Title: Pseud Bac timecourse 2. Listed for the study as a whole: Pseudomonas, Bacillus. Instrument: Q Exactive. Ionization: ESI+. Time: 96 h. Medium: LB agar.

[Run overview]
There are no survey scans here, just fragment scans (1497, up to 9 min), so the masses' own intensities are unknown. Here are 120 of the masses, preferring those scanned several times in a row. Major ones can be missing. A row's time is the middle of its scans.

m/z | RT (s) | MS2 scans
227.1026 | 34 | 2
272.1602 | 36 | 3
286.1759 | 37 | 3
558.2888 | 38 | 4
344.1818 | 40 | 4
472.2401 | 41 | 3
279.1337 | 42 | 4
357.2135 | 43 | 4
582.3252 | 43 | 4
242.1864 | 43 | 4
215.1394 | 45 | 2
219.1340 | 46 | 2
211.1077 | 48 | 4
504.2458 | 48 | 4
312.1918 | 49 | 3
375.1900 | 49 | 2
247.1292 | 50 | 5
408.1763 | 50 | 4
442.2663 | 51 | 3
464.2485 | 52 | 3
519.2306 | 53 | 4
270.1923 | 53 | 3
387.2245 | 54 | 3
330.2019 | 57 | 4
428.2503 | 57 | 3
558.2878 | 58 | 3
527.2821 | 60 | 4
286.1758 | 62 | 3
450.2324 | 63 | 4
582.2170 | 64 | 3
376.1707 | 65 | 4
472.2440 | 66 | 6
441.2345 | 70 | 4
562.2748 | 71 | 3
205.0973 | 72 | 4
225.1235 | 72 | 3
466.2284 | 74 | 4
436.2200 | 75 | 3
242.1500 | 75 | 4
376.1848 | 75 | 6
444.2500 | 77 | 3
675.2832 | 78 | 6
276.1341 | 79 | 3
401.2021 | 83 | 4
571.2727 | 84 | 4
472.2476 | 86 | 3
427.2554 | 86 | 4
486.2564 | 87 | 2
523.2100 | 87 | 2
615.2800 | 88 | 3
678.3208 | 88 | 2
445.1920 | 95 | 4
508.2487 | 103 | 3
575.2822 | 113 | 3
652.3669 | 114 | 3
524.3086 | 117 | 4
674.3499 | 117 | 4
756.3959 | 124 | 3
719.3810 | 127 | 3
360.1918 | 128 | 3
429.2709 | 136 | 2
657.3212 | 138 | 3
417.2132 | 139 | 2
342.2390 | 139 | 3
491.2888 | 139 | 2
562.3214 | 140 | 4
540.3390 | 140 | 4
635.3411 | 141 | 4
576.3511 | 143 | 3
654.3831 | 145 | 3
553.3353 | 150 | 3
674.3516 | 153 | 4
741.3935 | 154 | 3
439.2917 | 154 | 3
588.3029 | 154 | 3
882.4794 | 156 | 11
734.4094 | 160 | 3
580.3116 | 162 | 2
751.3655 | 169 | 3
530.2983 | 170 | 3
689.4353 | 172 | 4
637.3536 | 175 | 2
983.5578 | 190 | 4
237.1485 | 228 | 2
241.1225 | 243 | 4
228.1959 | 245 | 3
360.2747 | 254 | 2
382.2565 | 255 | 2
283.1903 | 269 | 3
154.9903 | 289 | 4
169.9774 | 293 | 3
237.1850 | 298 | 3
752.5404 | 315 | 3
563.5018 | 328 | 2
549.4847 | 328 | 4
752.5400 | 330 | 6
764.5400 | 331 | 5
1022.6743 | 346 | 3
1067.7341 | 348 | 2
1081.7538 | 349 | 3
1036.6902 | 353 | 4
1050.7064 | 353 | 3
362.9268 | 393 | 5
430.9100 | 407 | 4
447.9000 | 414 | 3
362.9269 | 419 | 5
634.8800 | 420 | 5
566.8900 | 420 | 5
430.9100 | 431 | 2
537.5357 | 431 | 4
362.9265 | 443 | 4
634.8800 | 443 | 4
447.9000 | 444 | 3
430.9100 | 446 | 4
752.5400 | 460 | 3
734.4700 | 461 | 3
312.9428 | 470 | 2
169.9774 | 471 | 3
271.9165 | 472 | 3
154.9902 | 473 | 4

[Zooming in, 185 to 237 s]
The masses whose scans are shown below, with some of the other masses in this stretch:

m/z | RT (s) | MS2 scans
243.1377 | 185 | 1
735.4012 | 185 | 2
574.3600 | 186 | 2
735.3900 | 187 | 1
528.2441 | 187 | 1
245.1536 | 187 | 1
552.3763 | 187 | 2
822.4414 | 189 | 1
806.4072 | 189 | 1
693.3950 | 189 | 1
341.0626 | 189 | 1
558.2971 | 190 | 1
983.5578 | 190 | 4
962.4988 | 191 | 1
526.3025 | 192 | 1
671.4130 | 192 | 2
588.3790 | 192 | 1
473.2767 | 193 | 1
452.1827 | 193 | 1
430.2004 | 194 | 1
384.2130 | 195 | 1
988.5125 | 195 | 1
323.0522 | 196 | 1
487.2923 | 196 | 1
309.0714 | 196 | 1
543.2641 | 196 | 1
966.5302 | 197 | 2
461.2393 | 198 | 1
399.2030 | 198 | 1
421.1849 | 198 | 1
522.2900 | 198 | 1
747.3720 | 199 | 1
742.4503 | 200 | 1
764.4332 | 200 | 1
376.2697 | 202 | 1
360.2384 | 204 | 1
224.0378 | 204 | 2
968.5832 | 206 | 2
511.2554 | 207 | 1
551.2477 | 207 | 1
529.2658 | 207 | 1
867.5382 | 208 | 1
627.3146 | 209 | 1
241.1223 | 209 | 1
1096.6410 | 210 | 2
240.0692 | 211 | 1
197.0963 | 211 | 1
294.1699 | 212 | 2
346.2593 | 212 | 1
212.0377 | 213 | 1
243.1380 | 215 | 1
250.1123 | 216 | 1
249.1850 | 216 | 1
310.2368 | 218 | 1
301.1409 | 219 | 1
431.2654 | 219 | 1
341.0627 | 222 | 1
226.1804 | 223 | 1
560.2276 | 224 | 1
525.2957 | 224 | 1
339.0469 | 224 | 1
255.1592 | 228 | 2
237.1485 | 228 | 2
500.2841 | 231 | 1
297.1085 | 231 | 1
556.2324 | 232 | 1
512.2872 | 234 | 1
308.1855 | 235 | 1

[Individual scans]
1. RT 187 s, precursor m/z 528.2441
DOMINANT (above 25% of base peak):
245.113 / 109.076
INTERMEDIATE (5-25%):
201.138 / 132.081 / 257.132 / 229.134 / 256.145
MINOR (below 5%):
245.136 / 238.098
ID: By mass alone: 132.081 C9H10N+, 109.076 C6H9N2+.

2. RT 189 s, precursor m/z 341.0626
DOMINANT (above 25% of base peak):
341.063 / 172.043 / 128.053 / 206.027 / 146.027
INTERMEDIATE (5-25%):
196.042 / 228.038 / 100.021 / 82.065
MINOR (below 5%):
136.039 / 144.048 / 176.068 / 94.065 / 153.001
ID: C14H17N2O4S2+; most likely C14H16N2O4S2 as [M+H]+. No structure assigned. Estimated probability 0.99. Class: Carboxylic acids and derivatives.
Peaks:
  m/z 341.063 C14H17N2O4S2+ precursor
  m/z 206.027 C10H8NO2S+
  m/z 196.042 C9H10NO2S+
  m/z 172.043 C7H10NO2S+
  m/z 146.027 C5H8NO2S+
  m/z 144.048 C6H10NOS+
  m/z 136.039 C7H6NO2+
  m/z 128.053 C6H10NS+
  m/z 100.021 C4H6NS+
  m/z 82.065 C5H8N+

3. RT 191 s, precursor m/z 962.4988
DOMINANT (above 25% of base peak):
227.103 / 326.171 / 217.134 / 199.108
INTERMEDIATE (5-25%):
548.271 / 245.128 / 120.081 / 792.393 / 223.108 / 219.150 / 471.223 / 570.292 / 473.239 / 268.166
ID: C48H68N9O12+; most likely C48H67N9O12 as [M+H]+. No structure assigned. Estimated probability 0.93. Class: Carboxylic acids and derivatives.
Peaks:
  m/z 326.171 C15H24N3O5+
  m/z 268.166 C13H22N3O3+
  m/z 245.128 C14H17N2O2+
  m/z 227.103 C10H15N2O4+
  m/z 223.108 C11H15N2O3+
  m/z 219.150 C13H19N2O+
  m/z 217.134 C13H17N2O+
  m/z 199.108 C9H15N2O3+
  m/z 120.081 C8H10N+
Ranked candidates for C48H67N9O12 [M+H]+:
  CC(NC(=O)C(N)C(C)C)C(=O)N1CCCC1C(=O)NC(Cc1ccccc1)C(=O)N1CCCC1C(=O)NC(CCC(=O)O)C(=O)NC(C(=O)NC(Cc1ccccc1)C(=O)NCC(=O)O)C(C)C (in silico), p=0.11
  none of these, p=0.89

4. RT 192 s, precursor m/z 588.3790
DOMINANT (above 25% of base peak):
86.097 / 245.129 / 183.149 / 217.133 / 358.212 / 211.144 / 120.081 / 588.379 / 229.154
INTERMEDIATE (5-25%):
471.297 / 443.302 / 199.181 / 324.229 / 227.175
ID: [M+H]+ of C31H49N5O6; a weak lead is CCC(C)C(NC(=O)C1CCCN1C(=O)C(N)Cc1ccccc1)C(=O)NC(CC(C)C)C(=O)NC(C(=O)O)C(C)C or something close to it. Estimated probability 0.52. Class: Polypeptides.
Peaks:
  m/z 588.379 C31H50N5O6+ precursor
  m/z 471.297 C26H39N4O4+
  m/z 443.302 C25H39N4O3+
  m/z 358.212 C20H28N3O3+
  m/z 324.229 C17H30N3O3+
  m/z 245.129 C14H17N2O2+
  m/z 229.154 C11H21N2O3+
  m/z 227.175 C12H23N2O2+
  m/z 217.133 C13H17N2O+
  m/z 211.144 C11H19N2O2+
  m/z 199.181 C11H23N2O+
  m/z 183.149 C10H19N2O+
  m/z 120.081 C8H10N+
  m/z 86.097 C5H12N+

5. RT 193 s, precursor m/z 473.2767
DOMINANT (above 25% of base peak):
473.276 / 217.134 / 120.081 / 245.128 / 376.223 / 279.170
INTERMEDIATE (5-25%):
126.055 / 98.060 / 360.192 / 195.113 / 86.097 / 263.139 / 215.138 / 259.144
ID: C25H37N4O5+; most likely C25H36N4O5 as [M+H]+. No structure assigned. Estimated probability 0.99. Class: Polypeptides.
Peaks:
  m/z 473.276 C25H37N4O5+ precursor
  m/z 376.223 C20H30N3O4+
  m/z 360.192 C19H26N3O4+
  m/z 279.170 C15H23N2O3+
  m/z 263.139 C14H19N2O3+
  m/z 259.144 C15H19N2O2+
  m/z 245.128 C14H17N2O2+
  m/z 217.134 C13H17N2O+
  m/z 215.138 C10H19N2O3+
  m/z 195.113 C10H15N2O2+
  m/z 126.055 C6H8NO2+
  m/z 120.081 C8H10N+
  m/z 98.060 C5H8NO+
  m/z 86.097 C5H12N+
Ranked candidates for C25H36N4O5 [M+H]+:
  CC(C)CC(NC(=O)C(Cc1ccccc1)NC(=O)C1CCCN1C(=O)C1CCCN1)C(=O)O (in silico), p=0.09
  CCC(C)C(NC(=O)C(Cc1ccccc1)NC(=O)C1CCCN1C(=O)C1CCCN1)C(=O)O (in silico), p=0.06
  none of these, p=0.85

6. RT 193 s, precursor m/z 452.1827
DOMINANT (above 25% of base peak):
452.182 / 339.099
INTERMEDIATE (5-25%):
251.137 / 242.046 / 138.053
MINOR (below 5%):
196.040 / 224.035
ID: C19H31N3NaO6S+; most likely C19H31N3O6S as [M+Na]+. No structure assigned. Estimated probability 0.96. Class: Carboxylic acids and derivatives.
Peaks:
  m/z 452.182 C19H31N3NaO6S+ precursor
  m/z 339.099 C13H20N2NaO5S+
  m/z 251.137 C11H20N2NaO3+
  m/z 138.053 C5H9NNaO2+

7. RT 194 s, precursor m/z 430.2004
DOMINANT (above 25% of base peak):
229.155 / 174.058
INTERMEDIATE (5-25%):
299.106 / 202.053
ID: Elutes with scan 6, and the two masses fit one molecule, C19H31N3O6S, as [M+Na]+ there and [M+H]+ here. The ion is then C19H32N3O6S+.
Peaks:
  m/z 299.106 C13H19N2O4S+
  m/z 229.155 C11H21N2O3+
  m/z 202.053 C8H12NO3S+
  m/z 174.058 C7H12NO2S+

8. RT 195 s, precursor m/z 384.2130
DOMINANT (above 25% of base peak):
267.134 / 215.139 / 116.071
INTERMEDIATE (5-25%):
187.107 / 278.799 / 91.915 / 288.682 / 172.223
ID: C18H30N3O6+; most likely C18H29N3O6 as [M+H]+. No structure assigned. Estimated probability 0.97.
Peaks:
  m/z 267.134 C13H19N2O4+
  m/z 215.139 C10H19N2O3+
  m/z 187.107 C8H15N2O3+
  m/z 116.071 C5H10NO2+

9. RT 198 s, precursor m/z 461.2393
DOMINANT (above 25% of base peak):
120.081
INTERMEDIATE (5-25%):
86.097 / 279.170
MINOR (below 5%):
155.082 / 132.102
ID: C23H33N4O6+; most likely C23H32N4O6 as [M+H]+. No structure assigned. Estimated probability 0.87.
Peaks:
  m/z 279.170 C15H23N2O3+
  m/z 120.081 C8H10N+
  m/z 86.097 C5H12N+
Ranked candidates for C23H32N4O6 [M+H]+:
  CC(C)CC(NC(=O)C(Cc1ccccc1)NC(=O)C(C)NC(=O)C1CCC(=O)N1)C(=O)O (in silico), p=0.10
  CCC(C)C(NC(=O)C(Cc1ccccc1)NC(=O)C(C)NC(=O)C1CCC(=O)N1)C(=O)O (in silico), p=0.05
  none of these, p=0.85

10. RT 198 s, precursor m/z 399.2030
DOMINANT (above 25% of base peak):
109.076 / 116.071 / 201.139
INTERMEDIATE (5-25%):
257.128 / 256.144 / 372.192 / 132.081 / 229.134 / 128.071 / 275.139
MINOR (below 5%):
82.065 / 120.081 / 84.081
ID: C21H27N4O4+; most likely C21H26N4O4 as [M+H]+. No structure assigned. Estimated probability 0.99. Class: Carboxylic acids and derivatives.
Peaks:
  m/z 372.192 C20H26N3O4+
  m/z 275.139 C15H19N2O3+
  m/z 257.128 C15H17N2O2+
  m/z 256.144 C15H18N3O+
  m/z 229.134 C14H17N2O+
  m/z 201.139 C13H17N2+
  m/z 132.081 C9H10N+
  m/z 128.071 C6H10NO2+
  m/z 116.071 C5H10NO2+
  m/z 109.076 C6H9N2+
Ranked candidates for C21H26N4O4 [M+H]+:
  N#CCN1CCCC1C(=O)NC(Cc1ccccc1)C(=O)N1CCCC1C(=O)O (in silico), p=0.17
  none of these, p=0.83

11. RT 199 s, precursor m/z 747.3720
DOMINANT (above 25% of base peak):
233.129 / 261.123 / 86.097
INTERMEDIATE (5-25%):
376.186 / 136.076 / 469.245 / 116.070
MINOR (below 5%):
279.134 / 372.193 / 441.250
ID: C39H51N6O9+; most likely C39H50N6O9 as [M+H]+. No structure assigned. Estimated probability 0.86.
Peaks:
  m/z 376.186 C19H26N3O5+
  m/z 261.123 C14H17N2O3+
  m/z 233.129 C13H17N2O2+
  m/z 136.076 C8H10NO+
  m/z 116.070 C5H10NO2+
  m/z 86.097 C5H12N+

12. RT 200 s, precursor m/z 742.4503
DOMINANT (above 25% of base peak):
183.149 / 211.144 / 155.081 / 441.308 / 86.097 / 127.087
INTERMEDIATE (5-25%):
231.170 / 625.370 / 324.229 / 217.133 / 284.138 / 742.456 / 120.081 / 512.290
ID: C38H60N7O8+; most likely C38H59N7O8 as [M+H]+. No structure assigned. Estimated probability 0.96. Class: Polypeptides.
Peaks:
  m/z 742.456 C38H60N7O8+ precursor
  m/z 625.370 C33H49N6O6+
  m/z 512.290 C29H40N2O6+•
  m/z 441.308 C22H41N4O5+
  m/z 324.229 C17H30N3O3+
  m/z 231.170 C11H23N2O3+
  m/z 217.133 C13H17N2O+
  m/z 211.144 C11H19N2O2+
  m/z 183.149 C10H19N2O+
  m/z 155.081 C7H11N2O2+
  m/z 127.087 C6H11N2O+
  m/z 120.081 C8H10N+
  m/z 86.097 C5H12N+
Ranked candidates for C38H59N7O8 [M+H]+:
  CCC(C)C(NC(=O)C(NC(=O)C1CCCN1C(=O)C(Cc1ccccc1)NC(=O)C1CCCN1C(=O)CN)C(C)CC)C(=O)NC(C(=O)O)C(C)C, p=0.48
  CCC(C)C(NC(=O)C1CCCN1C(=O)C(Cc1ccccc1)NC(=O)C1CCCN1C(=O)CN)C(=O)NC(CC(C)C)C(=O)NC(C(=O)O)C(C)C, p=0.12
  none of these, p=0.40

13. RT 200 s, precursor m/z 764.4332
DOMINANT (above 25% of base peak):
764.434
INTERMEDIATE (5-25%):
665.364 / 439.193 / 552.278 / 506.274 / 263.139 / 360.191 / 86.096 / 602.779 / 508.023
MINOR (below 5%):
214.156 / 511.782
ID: Appears at about the same time as scan 12, and together they fit one molecule, C38H59N7O8, as [M+H]+ there and [M+Na]+ here. [M+Na]+ of C38H59N7O8; a weak lead is CCC(C)C(NC(=O)C(NC(=O)C1CCCN1C(=O)C(Cc1ccccc1)NC(=O)C1CCCN1C(=O)CN)C(C)CC)C(=O)NC(C(=O)O)C(C)C or something close to it. Estimated probability 0.52. Class: Polypeptides.
Peaks:
  m/z 764.434 C38H59N7NaO8+ precursor
  m/z 439.193 C18H27N6O7+
  m/z 263.139 C14H19N2O3+
  m/z 86.096 C5H12N+
Ranked candidates for C38H59N7O8 [M+Na]+:
  CCC(C)C(NC(=O)C(NC(=O)C1CCCN1C(=O)C(Cc1ccccc1)NC(=O)C1CCCN1C(=O)CN)C(C)CC)C(=O)NC(C(=O)O)C(C)C, p=0.17
  CCC(C)C(NC(=O)C1CCCN1C(=O)C(Cc1ccccc1)NC(=O)C1CCCN1C(=O)CN)C(=O)NC(CC(C)C)C(=O)NC(C(=O)O)C(C)C, p=0.06
  none of these, p=0.77

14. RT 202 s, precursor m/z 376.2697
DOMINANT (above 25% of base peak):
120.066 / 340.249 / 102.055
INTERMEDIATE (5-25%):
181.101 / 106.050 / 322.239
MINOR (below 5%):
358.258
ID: C19H38NO6+; most likely C19H37NO6 as [M+H]+. No structure assigned. Estimated probability 0.95.
Peaks:
  m/z 340.249 C19H34NO4+
  m/z 322.239 C19H32NO3+
  m/z 181.101 C14H13+
  m/z 120.066 C4H10NO3+
  m/z 106.050 C3H8NO3+
  m/z 102.055 C4H8NO2+

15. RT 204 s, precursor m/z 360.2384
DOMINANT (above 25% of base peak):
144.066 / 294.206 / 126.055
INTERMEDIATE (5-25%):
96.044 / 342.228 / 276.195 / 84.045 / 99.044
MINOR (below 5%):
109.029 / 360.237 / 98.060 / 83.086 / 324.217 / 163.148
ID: Composition C18H34NO6+; not identified further. Estimated probability 1.00.
Peaks:
  m/z 360.237 C18H34NO6+ precursor
  m/z 342.228 C18H32NO5+
  m/z 324.217 C18H30NO4+
  m/z 294.206 C17H28NO3+
  m/z 276.195 C17H26NO2+
  m/z 144.066 C6H10NO3+
  m/z 126.055 C6H8NO2+
  m/z 109.029 C6H5O2+
  m/z 99.044 C5H7O2+
  m/z 98.060 C5H8NO+
  m/z 96.044 C5H6NO+
  m/z 84.045 C4H6NO+
  m/z 83.086 C6H11+

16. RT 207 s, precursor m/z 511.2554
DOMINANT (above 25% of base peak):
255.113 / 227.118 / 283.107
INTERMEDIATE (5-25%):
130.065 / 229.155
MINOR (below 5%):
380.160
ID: C27H35N4O6+; most likely C27H34N4O6 as [M+H]+. No structure assigned. Estimated probability 0.95.
Peaks:
  m/z 380.160 C21H22N3O4+
  m/z 283.107 C16H15N2O3+
  m/z 255.113 C15H15N2O2+
  m/z 229.155 C11H21N2O3+
  m/z 227.118 C14H15N2O+
  m/z 130.065 C9H8N+

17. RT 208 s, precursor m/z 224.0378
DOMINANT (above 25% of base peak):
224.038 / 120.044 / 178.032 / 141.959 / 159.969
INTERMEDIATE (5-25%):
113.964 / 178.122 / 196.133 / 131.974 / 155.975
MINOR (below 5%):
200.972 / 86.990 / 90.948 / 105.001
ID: Likely Dihydroaeruginoic acid, O=C(O)C1CSC(c2ccccc2O)=N1 or a close isomer (C10H9NO3S, [M+H]+). Estimated probability 0.84. Class: Carboxylic acids and derivatives.
Peaks:
  m/z 224.038 C10H10NO3S+ precursor
  m/z 178.032 C9H8NOS+
  m/z 141.959 C4NO3S+
  m/z 131.974 C3H2NO3S+
  m/z 120.044 C7H6NO+
  m/z 113.964 C3NO2S+
  m/z 105.001 C3H5O2S+
  m/z 86.990 C3H3OS+
Ranked candidates for C10H9NO3S [M+H]+:
  Dihydroaeruginoic acid, O=C(O)C1CSC(c2ccccc2O)=N1, p=0.49
  O=C(O)C1CSC(c2ccc(O)cc2)=N1, p=0.04
  O=C(O)C1CN=C(c2cccc(O)c2)S1, p=0.04
  O=C(O)C1CN=C(c2ccccc2O)S1, p=0.03
  none of these, p=0.40

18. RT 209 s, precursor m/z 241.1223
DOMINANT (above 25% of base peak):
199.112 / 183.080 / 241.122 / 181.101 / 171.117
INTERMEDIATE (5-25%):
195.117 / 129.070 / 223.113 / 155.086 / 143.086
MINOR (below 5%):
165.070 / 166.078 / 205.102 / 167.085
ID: Composition C16H17O2+; not identified further. Estimated probability 1.00.
Peaks:
  m/z 241.122 C16H17O2+ precursor
  m/z 199.112 C14H15O+
  m/z 195.117 C15H15+
  m/z 183.080 C13H11O+
  m/z 181.101 C14H13+
  m/z 171.117 C13H15+
  m/z 165.070 C13H9+
  m/z 155.086 C12H11+
  m/z 143.086 C11H11+
  m/z 129.070 C10H9+

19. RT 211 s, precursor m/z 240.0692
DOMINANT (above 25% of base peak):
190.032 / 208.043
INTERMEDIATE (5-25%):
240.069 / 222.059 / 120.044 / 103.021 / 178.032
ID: C11H14NO3S+; most likely C11H13NO3S as [M+H]+. No structure assigned. Estimated probability 0.97.
Peaks:
  m/z 240.069 C11H14NO3S+ precursor
  m/z 222.059 C11H12NO2S+
  m/z 208.043 C10H10NO2S+
  m/z 190.032 C10H8NOS+
  m/z 178.032 C9H8NOS+
  m/z 120.044 C7H6NO+
  m/z 103.021 C4H7OS+
Ranked candidates for C11H13NO3S [M+H]+:
  COC(O)C1CSC(c2ccccc2O)=N1 (in silico), p=0.09
  COCC1(O)CSC(c2ccccc2O)=N1 (in silico), p=0.04
  COC1(CO)CSC(c2ccccc2O)=N1 (in silico), p=0.03
  COC1SC(c2ccccc2O)=NC1CO (in silico), p=0.03
  none of these, p=0.81

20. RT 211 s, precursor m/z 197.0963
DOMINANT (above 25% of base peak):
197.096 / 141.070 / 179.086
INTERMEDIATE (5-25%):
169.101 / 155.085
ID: Composition C14H13O+; not identified further. Estimated probability 1.00.
Peaks:
  m/z 197.096 C14H13O+ precursor
  m/z 179.086 C14H11+
  m/z 169.101 C13H13+
  m/z 155.085 C12H11+
  m/z 141.070 C11H9+

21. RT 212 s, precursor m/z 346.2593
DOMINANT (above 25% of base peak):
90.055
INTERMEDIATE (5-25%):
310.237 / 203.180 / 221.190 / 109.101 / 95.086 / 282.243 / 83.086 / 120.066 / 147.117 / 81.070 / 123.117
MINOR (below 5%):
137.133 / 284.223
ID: C18H36NO5+; most likely C18H35NO5 as [M+H]+. No structure assigned. Estimated probability 0.97. Class: Carboxylic acids and derivatives.
Peaks:
  m/z 310.237 C18H32NO3+
  m/z 284.223 C16H30NO3+
  m/z 282.243 C17H32NO2+
  m/z 221.190 C15H25O+
  m/z 203.180 C15H23+
  m/z 147.117 C11H15+
  m/z 137.133 C10H17+
  m/z 123.117 C9H15+
  m/z 120.066 C4H10NO3+
  m/z 109.101 C8H13+
  m/z 95.086 C7H11+
  m/z 90.055 C3H8NO2+
  m/z 83.086 C6H11+
  m/z 81.070 C6H9+

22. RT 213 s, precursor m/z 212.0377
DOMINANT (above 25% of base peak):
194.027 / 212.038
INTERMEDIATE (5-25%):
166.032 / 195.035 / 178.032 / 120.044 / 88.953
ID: C9H10NO3S+; most likely C9H9NO3S as [M+H]+. No structure assigned. Estimated probability 0.92.
Peaks:
  m/z 212.038 C9H10NO3S+ precursor
  m/z 195.035 C9H9NO2S+•
  m/z 194.027 C9H8NO2S+
  m/z 166.032 C8H8NOS+
  m/z 120.044 C7H6NO+

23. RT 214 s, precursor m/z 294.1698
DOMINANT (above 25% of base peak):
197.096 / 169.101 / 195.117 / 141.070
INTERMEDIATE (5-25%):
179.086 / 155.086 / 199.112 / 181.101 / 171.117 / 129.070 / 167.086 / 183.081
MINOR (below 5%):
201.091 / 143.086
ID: C16H24NO4+; most likely C16H20O4 as [M+NH4]+. No structure assigned. Estimated probability 0.91.
Peaks:
  m/z 201.091 C13H13O2+
  m/z 199.112 C14H15O+
  m/z 197.096 C14H13O+
  m/z 195.117 C15H15+
  m/z 183.081 C13H11O+
  m/z 181.101 C14H13+
  m/z 179.086 C14H11+
  m/z 171.117 C13H15+
  m/z 169.101 C13H13+
  m/z 167.086 C13H11+
  m/z 155.086 C12H11+
  m/z 143.086 C11H11+
  m/z 141.070 C11H9+
  m/z 129.070 C10H9+

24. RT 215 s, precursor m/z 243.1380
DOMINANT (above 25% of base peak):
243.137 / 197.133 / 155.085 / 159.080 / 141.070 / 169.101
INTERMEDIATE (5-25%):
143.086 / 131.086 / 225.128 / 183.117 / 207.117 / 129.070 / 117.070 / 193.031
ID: Composition C16H19O2+; not identified further. Estimated probability 1.00.
Peaks:
  m/z 243.137 C16H19O2+ precursor
  m/z 225.128 C16H17O+
  m/z 207.117 C16H15+
  m/z 197.133 C15H17+
  m/z 183.117 C14H15+
  m/z 169.101 C13H13+
  m/z 159.080 C11H11O+
  m/z 155.085 C12H11+
  m/z 143.086 C11H11+
  m/z 141.070 C11H9+
  m/z 131.086 C10H11+
  m/z 129.070 C10H9+
  m/z 117.070 C9H9+
Ranked candidates:
  6-[2-[(E)-3-hydroxybut-1-enyl]phenyl]hex-5-enoic acid, CC(O)C=Cc1ccccc1C=CCCCC(=O)O as [M+H-H2O]+, p=0.20
  O=C1CCC2(O1)C1CCC2Cc2ccccc2C1 as [M+H]+, p=0.04
  O=C(O)CCC1(O)C2CCC1Cc1ccccc1C2 as [M+H-H2O]+, p=0.03
  none of these, p=0.73

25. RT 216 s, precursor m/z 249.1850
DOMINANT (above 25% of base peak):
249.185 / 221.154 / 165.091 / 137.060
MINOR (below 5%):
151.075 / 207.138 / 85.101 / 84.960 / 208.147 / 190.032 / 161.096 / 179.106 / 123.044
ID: Composition C16H25O2+; not identified further. Estimated probability 1.00.
Peaks:
  m/z 249.185 C16H25O2+ precursor
  m/z 221.154 C14H21O2+
  m/z 207.138 C13H19O2+
  m/z 165.091 C10H13O2+
  m/z 161.096 C11H13O+
  m/z 151.075 C9H11O2+
  m/z 137.060 C8H9O2+
  m/z 85.101 C6H13+

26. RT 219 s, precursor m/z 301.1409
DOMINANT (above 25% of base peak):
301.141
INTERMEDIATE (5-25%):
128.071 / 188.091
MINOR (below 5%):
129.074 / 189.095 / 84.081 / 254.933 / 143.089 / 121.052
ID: By mass alone: 128.071 C6H10NO2+, 84.081 C5H10N+.

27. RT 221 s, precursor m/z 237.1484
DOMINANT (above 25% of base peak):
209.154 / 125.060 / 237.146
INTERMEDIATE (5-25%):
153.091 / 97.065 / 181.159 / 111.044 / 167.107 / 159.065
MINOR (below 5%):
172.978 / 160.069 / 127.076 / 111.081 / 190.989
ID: Composition C14H21O3+; not identified further. Estimated probability 1.00.
Peaks:
  m/z 209.154 C13H21O2+
  m/z 181.159 C12H21O+
  m/z 167.107 C10H15O2+
  m/z 153.091 C9H13O2+
  m/z 127.076 C7H11O2+
  m/z 125.060 C7H9O2+
  m/z 111.044 C6H7O2+
  m/z 97.065 C6H9O+

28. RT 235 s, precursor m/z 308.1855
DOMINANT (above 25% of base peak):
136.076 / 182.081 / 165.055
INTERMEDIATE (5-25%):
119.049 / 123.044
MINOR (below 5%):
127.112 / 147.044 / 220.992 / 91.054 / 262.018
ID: [M+H]+ of Tyr-C8:0 (C17H25NO4); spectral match. C(=O)(O)C(Cc1ccc(O)cc1)NC(=O)CCCCCCC. Class: Organic acids and derivatives / Carboxylic acids and derivatives.
Peaks:
  m/z 182.081 C9H12NO3+ from *NC(Cc1ccc(O)cc1)C(=O)O
  m/z 165.055 C9H9O3+ from *C(Cc1ccc(O)cc1)C(=O)O
  m/z 147.044 C9H7O2+
  m/z 136.076 C8H10NO+ tyrosine immonium
  m/z 127.112 C8H15O+ from *C(=O)CCCCCCC
  m/z 123.044 C7H7O2+
  m/z 119.049 C8H7O+
  m/z 91.054 C7H7+ benzyl/tropylium

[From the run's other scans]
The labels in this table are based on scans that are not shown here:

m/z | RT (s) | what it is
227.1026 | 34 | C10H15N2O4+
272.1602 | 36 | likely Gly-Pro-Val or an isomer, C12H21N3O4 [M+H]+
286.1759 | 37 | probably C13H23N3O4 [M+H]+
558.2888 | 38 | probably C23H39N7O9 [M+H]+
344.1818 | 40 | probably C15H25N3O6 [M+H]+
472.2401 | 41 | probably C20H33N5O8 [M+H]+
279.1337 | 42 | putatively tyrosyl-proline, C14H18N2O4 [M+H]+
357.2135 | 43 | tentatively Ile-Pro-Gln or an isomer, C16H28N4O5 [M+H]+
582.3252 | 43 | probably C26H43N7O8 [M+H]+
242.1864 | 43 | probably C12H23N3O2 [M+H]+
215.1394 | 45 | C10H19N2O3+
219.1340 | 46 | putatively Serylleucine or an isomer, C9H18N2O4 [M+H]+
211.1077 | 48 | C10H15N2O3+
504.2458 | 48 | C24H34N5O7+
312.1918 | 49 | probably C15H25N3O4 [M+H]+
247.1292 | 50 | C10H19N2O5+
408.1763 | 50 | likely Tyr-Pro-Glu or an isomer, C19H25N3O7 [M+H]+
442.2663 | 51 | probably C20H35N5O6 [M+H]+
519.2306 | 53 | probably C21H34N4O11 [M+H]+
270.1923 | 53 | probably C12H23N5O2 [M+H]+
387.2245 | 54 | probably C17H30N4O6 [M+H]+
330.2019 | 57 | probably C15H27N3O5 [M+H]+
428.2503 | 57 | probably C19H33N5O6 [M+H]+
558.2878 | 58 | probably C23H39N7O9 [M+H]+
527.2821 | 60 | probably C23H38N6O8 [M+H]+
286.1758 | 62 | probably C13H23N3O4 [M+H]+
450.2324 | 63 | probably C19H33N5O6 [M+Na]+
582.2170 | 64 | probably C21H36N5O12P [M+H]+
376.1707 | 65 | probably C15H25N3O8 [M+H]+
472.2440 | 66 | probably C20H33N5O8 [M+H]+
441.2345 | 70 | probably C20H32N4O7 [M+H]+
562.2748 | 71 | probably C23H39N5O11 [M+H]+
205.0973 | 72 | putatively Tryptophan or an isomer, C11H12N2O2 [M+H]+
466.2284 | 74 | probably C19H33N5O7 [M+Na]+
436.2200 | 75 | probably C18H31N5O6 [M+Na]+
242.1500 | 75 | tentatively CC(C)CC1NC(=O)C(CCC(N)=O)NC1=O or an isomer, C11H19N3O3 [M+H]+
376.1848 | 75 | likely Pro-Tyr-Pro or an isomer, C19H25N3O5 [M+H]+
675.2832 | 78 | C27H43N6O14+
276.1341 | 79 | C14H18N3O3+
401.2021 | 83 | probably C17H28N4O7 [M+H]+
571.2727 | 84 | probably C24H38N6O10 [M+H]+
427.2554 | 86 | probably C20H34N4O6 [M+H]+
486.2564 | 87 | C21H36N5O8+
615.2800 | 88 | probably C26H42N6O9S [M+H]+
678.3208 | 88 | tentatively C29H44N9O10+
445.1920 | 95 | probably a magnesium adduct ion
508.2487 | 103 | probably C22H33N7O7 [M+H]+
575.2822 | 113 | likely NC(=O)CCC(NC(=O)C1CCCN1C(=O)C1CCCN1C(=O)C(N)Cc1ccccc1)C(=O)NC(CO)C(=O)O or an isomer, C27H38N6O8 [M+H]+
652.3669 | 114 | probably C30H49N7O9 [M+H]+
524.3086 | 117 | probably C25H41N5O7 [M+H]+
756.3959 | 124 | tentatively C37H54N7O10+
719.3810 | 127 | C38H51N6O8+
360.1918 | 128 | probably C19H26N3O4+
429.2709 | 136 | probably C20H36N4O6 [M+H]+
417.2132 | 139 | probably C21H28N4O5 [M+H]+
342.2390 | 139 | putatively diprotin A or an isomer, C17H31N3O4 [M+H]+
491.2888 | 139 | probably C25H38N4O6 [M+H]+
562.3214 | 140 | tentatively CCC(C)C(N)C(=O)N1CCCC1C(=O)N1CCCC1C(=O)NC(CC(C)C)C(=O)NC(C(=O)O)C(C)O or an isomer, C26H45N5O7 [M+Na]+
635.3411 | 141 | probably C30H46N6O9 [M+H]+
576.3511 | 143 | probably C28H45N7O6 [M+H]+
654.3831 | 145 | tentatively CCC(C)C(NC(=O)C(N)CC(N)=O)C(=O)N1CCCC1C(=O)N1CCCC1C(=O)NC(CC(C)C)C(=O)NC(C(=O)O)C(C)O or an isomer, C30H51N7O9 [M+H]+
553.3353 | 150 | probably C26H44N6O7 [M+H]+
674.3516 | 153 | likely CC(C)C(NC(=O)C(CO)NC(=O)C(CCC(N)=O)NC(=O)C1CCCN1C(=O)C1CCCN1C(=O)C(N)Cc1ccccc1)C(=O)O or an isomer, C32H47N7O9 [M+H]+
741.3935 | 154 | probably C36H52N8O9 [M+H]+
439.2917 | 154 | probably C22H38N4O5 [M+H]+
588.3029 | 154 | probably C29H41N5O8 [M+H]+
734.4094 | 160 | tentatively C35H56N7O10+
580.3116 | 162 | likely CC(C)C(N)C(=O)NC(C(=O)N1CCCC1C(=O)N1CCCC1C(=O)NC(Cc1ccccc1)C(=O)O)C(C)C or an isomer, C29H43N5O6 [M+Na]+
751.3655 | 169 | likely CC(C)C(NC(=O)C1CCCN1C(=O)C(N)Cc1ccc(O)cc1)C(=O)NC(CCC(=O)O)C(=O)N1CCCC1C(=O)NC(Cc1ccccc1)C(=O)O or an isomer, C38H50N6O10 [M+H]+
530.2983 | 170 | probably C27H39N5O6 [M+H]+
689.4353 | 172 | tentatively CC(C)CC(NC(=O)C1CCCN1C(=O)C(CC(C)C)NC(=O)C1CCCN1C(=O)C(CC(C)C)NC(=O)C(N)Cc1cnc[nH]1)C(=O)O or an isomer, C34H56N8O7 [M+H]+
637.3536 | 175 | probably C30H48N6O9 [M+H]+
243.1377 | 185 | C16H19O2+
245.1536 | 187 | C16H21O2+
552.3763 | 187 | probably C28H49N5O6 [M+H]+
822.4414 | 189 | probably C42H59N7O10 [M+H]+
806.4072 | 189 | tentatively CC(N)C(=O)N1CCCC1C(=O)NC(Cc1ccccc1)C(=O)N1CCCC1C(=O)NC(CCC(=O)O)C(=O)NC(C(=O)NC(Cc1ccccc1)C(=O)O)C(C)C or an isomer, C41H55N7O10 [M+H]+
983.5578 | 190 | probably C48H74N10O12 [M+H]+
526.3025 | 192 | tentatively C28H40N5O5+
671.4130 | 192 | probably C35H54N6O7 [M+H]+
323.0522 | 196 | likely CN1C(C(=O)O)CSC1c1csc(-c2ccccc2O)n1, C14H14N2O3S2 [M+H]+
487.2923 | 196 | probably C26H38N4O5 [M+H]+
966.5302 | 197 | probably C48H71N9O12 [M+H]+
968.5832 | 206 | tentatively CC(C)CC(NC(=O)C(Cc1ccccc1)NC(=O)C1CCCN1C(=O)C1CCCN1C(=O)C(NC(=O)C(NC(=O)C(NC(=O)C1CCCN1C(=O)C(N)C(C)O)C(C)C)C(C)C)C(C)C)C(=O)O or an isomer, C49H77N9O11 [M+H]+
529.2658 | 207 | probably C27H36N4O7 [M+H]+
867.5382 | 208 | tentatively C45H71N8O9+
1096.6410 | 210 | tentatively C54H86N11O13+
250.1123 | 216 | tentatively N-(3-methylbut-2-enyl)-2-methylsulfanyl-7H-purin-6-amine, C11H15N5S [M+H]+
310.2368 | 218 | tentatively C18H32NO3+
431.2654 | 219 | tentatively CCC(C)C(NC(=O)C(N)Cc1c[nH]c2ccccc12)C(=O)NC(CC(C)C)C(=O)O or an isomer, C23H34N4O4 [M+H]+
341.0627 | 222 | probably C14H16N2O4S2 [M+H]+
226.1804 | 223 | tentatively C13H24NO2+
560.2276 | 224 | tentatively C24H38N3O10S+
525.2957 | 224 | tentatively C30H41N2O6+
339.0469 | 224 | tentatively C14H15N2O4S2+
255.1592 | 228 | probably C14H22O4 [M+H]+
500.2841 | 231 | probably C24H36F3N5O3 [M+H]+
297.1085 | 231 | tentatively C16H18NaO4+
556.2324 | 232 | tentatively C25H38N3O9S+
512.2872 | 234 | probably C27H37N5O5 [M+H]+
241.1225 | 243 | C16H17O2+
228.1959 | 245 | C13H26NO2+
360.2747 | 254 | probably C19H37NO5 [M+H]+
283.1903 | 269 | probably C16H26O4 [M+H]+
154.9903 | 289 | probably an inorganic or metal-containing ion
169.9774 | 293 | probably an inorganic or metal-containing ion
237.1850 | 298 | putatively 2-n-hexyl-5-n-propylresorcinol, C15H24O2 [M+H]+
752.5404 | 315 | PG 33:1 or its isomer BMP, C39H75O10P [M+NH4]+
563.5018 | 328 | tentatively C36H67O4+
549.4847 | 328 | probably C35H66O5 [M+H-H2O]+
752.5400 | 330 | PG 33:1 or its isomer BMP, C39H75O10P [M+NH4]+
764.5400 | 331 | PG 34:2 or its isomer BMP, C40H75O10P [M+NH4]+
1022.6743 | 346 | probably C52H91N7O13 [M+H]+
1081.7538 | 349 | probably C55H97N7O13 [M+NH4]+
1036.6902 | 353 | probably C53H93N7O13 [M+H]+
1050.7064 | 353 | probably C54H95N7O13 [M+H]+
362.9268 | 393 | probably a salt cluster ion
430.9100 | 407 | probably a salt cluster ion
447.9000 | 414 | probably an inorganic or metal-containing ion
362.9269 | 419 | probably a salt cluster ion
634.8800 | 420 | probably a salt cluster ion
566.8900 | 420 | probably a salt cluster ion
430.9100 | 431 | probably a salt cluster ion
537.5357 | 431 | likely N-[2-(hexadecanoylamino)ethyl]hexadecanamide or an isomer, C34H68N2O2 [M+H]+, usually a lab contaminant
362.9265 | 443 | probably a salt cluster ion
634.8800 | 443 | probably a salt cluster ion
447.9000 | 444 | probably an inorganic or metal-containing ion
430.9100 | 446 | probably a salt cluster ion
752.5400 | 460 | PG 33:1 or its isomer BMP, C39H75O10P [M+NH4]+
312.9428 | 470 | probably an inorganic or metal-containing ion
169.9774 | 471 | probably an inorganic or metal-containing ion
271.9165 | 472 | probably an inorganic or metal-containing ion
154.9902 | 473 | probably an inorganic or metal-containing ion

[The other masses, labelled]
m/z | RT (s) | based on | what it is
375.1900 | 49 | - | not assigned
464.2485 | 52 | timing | probably [M+Na]+ of the molecule that gives 442.2663 (C20H35N5O6)
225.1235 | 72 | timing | probably [M+H-NH3]+ of the molecule that gives 242.1500 (tentatively CC(C)CC1NC(=O)C(CCC(N)=O)NC1=O or an isomer)
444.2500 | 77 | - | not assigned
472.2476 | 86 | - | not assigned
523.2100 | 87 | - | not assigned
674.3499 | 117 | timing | probably [M+Na]+ of the molecule that gives 652.3669 (C30H49N7O9)
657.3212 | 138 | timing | probably [M+Na]+ of the molecule that gives 635.3411 (C30H46N6O9)
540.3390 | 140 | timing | probably [M+H]+ of the molecule that gives 562.3214 (C26H45N5O7)
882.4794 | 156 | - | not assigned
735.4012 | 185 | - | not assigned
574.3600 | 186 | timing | probably [M+Na]+ of the molecule that gives 552.3763 (C28H49N5O6)
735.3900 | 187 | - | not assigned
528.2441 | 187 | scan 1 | not assigned
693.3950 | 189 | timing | probably [M+Na]+ of the molecule that gives 671.4130 (C35H54N6O7)
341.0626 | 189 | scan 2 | probably C14H16N2O4S2 [M+H]+
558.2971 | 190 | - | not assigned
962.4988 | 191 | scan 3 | probably C48H67N9O12 [M+H]+
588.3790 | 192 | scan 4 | tentatively CCC(C)C(NC(=O)C1CCCN1C(=O)C(N)Cc1ccccc1)C(=O)NC(CC(C)C)C(=O)NC(C(=O)O)C(C)C or an isomer, C31H49N5O6 [M+H]+
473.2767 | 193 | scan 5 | probably C25H36N4O5 [M+H]+
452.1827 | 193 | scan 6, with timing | probably [M+Na]+ of the molecule that gives 430.2004 (C19H31N3O6S)
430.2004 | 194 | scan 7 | probably C19H31N3O6S [M+H]+
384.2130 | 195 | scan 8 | probably C18H29N3O6 [M+H]+
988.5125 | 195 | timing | probably [M+Na]+ of the molecule that gives 966.5302 (C48H71N9O12)
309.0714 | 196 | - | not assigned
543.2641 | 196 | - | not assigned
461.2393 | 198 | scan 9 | probably C23H32N4O6 [M+H]+
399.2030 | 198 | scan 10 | probably C21H26N4O4 [M+H]+
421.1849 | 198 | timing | probably [M+Na]+ of the molecule that gives 399.2030 (C21H26N4O4)
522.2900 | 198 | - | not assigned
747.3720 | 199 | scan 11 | probably C39H50N6O9 [M+H]+
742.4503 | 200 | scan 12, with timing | probably [M+H]+ of the molecule that gives 764.4332 (C38H59N7O8)
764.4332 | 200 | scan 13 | tentatively CCC(C)C(NC(=O)C(NC(=O)C1CCCN1C(=O)C(Cc1ccccc1)NC(=O)C1CCCN1C(=O)CN)C(C)CC)C(=O)NC(C(=O)O)C(C)C or an isomer, C38H59N7O8 [M+Na]+
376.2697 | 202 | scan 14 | probably C19H37NO6 [M+H]+
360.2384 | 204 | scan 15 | C18H34NO6+
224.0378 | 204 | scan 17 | likely Dihydroaeruginoic acid or an isomer, C10H9NO3S [M+H]+
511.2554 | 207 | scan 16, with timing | probably [M+H-H2O]+ of the molecule that gives 529.2658 (C27H36N4O7)
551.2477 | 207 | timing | probably [M+Na]+ of the molecule that gives 529.2658 (C27H36N4O7)
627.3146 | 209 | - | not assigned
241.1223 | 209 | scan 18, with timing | probably [M+H-2H2O]+ of the molecule that gives 294.1699 (C16H20O4)
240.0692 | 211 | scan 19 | probably C11H13NO3S [M+H]+
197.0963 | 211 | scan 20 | C14H13O+
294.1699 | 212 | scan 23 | probably C16H20O4 [M+NH4]+
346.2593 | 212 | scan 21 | probably C18H35NO5 [M+H]+
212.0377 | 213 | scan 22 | probably C9H9NO3S [M+H]+
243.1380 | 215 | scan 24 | C16H19O2+
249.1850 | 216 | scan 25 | C16H25O2+
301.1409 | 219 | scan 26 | not assigned
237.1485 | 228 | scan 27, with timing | probably [M+H-H2O]+ of the molecule that gives 255.1592 (C14H22O4)
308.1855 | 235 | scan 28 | putatively Tyr-C8:0, C17H25NO4 [M+H]+
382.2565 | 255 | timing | probably [M+Na]+ of the molecule that gives 360.2747 (C19H37NO5)
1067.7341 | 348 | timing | probably [M+NH4]+ of the molecule that gives 1050.7064 (C54H95N7O13)
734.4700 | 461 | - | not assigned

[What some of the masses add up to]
- At 51 s, 2 masses probably come from one molecule, C20H35N5O6: 442.2663 [M+H]+ and 464.2485 [M+Na]+.
- At 75 s, 2 masses probably come from one molecule, tentatively CC(C)CC1NC(=O)C(CCC(N)=O)NC1=O or an isomer (C11H19N3O3): 242.1500 [M+H]+ and 225.1235 [M+H-NH3]+.
- At 114 s, 2 masses probably come from one molecule, C30H49N7O9: 652.3669 [M+H]+ and 674.3499 [M+Na]+.
- At 140 s, 2 masses probably come from one molecule, tentatively CCC(C)C(N)C(=O)N1CCCC1C(=O)N1CCCC1C(=O)NC(CC(C)C)C(=O)NC(C(=O)O)C(C)O or an isomer (C26H45N5O7): 562.3214 [M+Na]+ and 540.3390 [M+H]+.
- At 141 s, 2 masses probably come from one molecule, C30H46N6O9: 635.3411 [M+H]+ and 657.3212 [M+Na]+.
- At 187 s, 2 masses probably come from one molecule, C28H49N5O6: 552.3763 [M+H]+ and 574.3600 [M+Na]+.
- At 192 s, 2 masses probably come from one molecule, C35H54N6O7: 671.4130 [M+H]+ and 693.3950 [M+Na]+.
- At 194 s, 2 masses probably come from one molecule, C19H31N3O6S: 430.2004 [M+H]+ and 452.1827 [M+Na]+.
- At 197 s, 2 masses probably come from one molecule, C48H71N9O12: 966.5302 [M+H]+ and 988.5125 [M+Na]+.
- At 198 s, 2 masses probably come from one molecule, C21H26N4O4: 399.2030 [M+H]+ and 421.1849 [M+Na]+.
- At 200 s, 2 masses probably come from one molecule, tentatively CCC(C)C(NC(=O)C(NC(=O)C1CCCN1C(=O)C(Cc1ccccc1)NC(=O)C1CCCN1C(=O)CN)C(C)CC)C(=O)NC(C(=O)O)C(C)C or an isomer (C38H59N7O8): 764.4332 [M+Na]+ and 742.4503 [M+H]+.
- At 207 s, 3 masses probably come from one molecule, C27H36N4O7: 529.2658 [M+H]+, 551.2477 [M+Na]+ and 511.2554 [M+H-H2O]+.
- At 212 s, 2 masses probably come from one molecule, C16H20O4: 294.1699 [M+NH4]+ and 241.1223 [M+H-2H2O]+.
- At 228 s, 2 masses probably come from one molecule, C14H22O4: 255.1592 [M+H]+ and 237.1485 [M+H-H2O]+.
- At 254 s, 2 masses probably come from one molecule, C19H37NO5: 360.2747 [M+H]+ and 382.2565 [M+Na]+.
- At 353 s, 2 masses probably come from one molecule, C54H95N7O13: 1050.7064 [M+H]+ and 1067.7341 [M+NH4]+.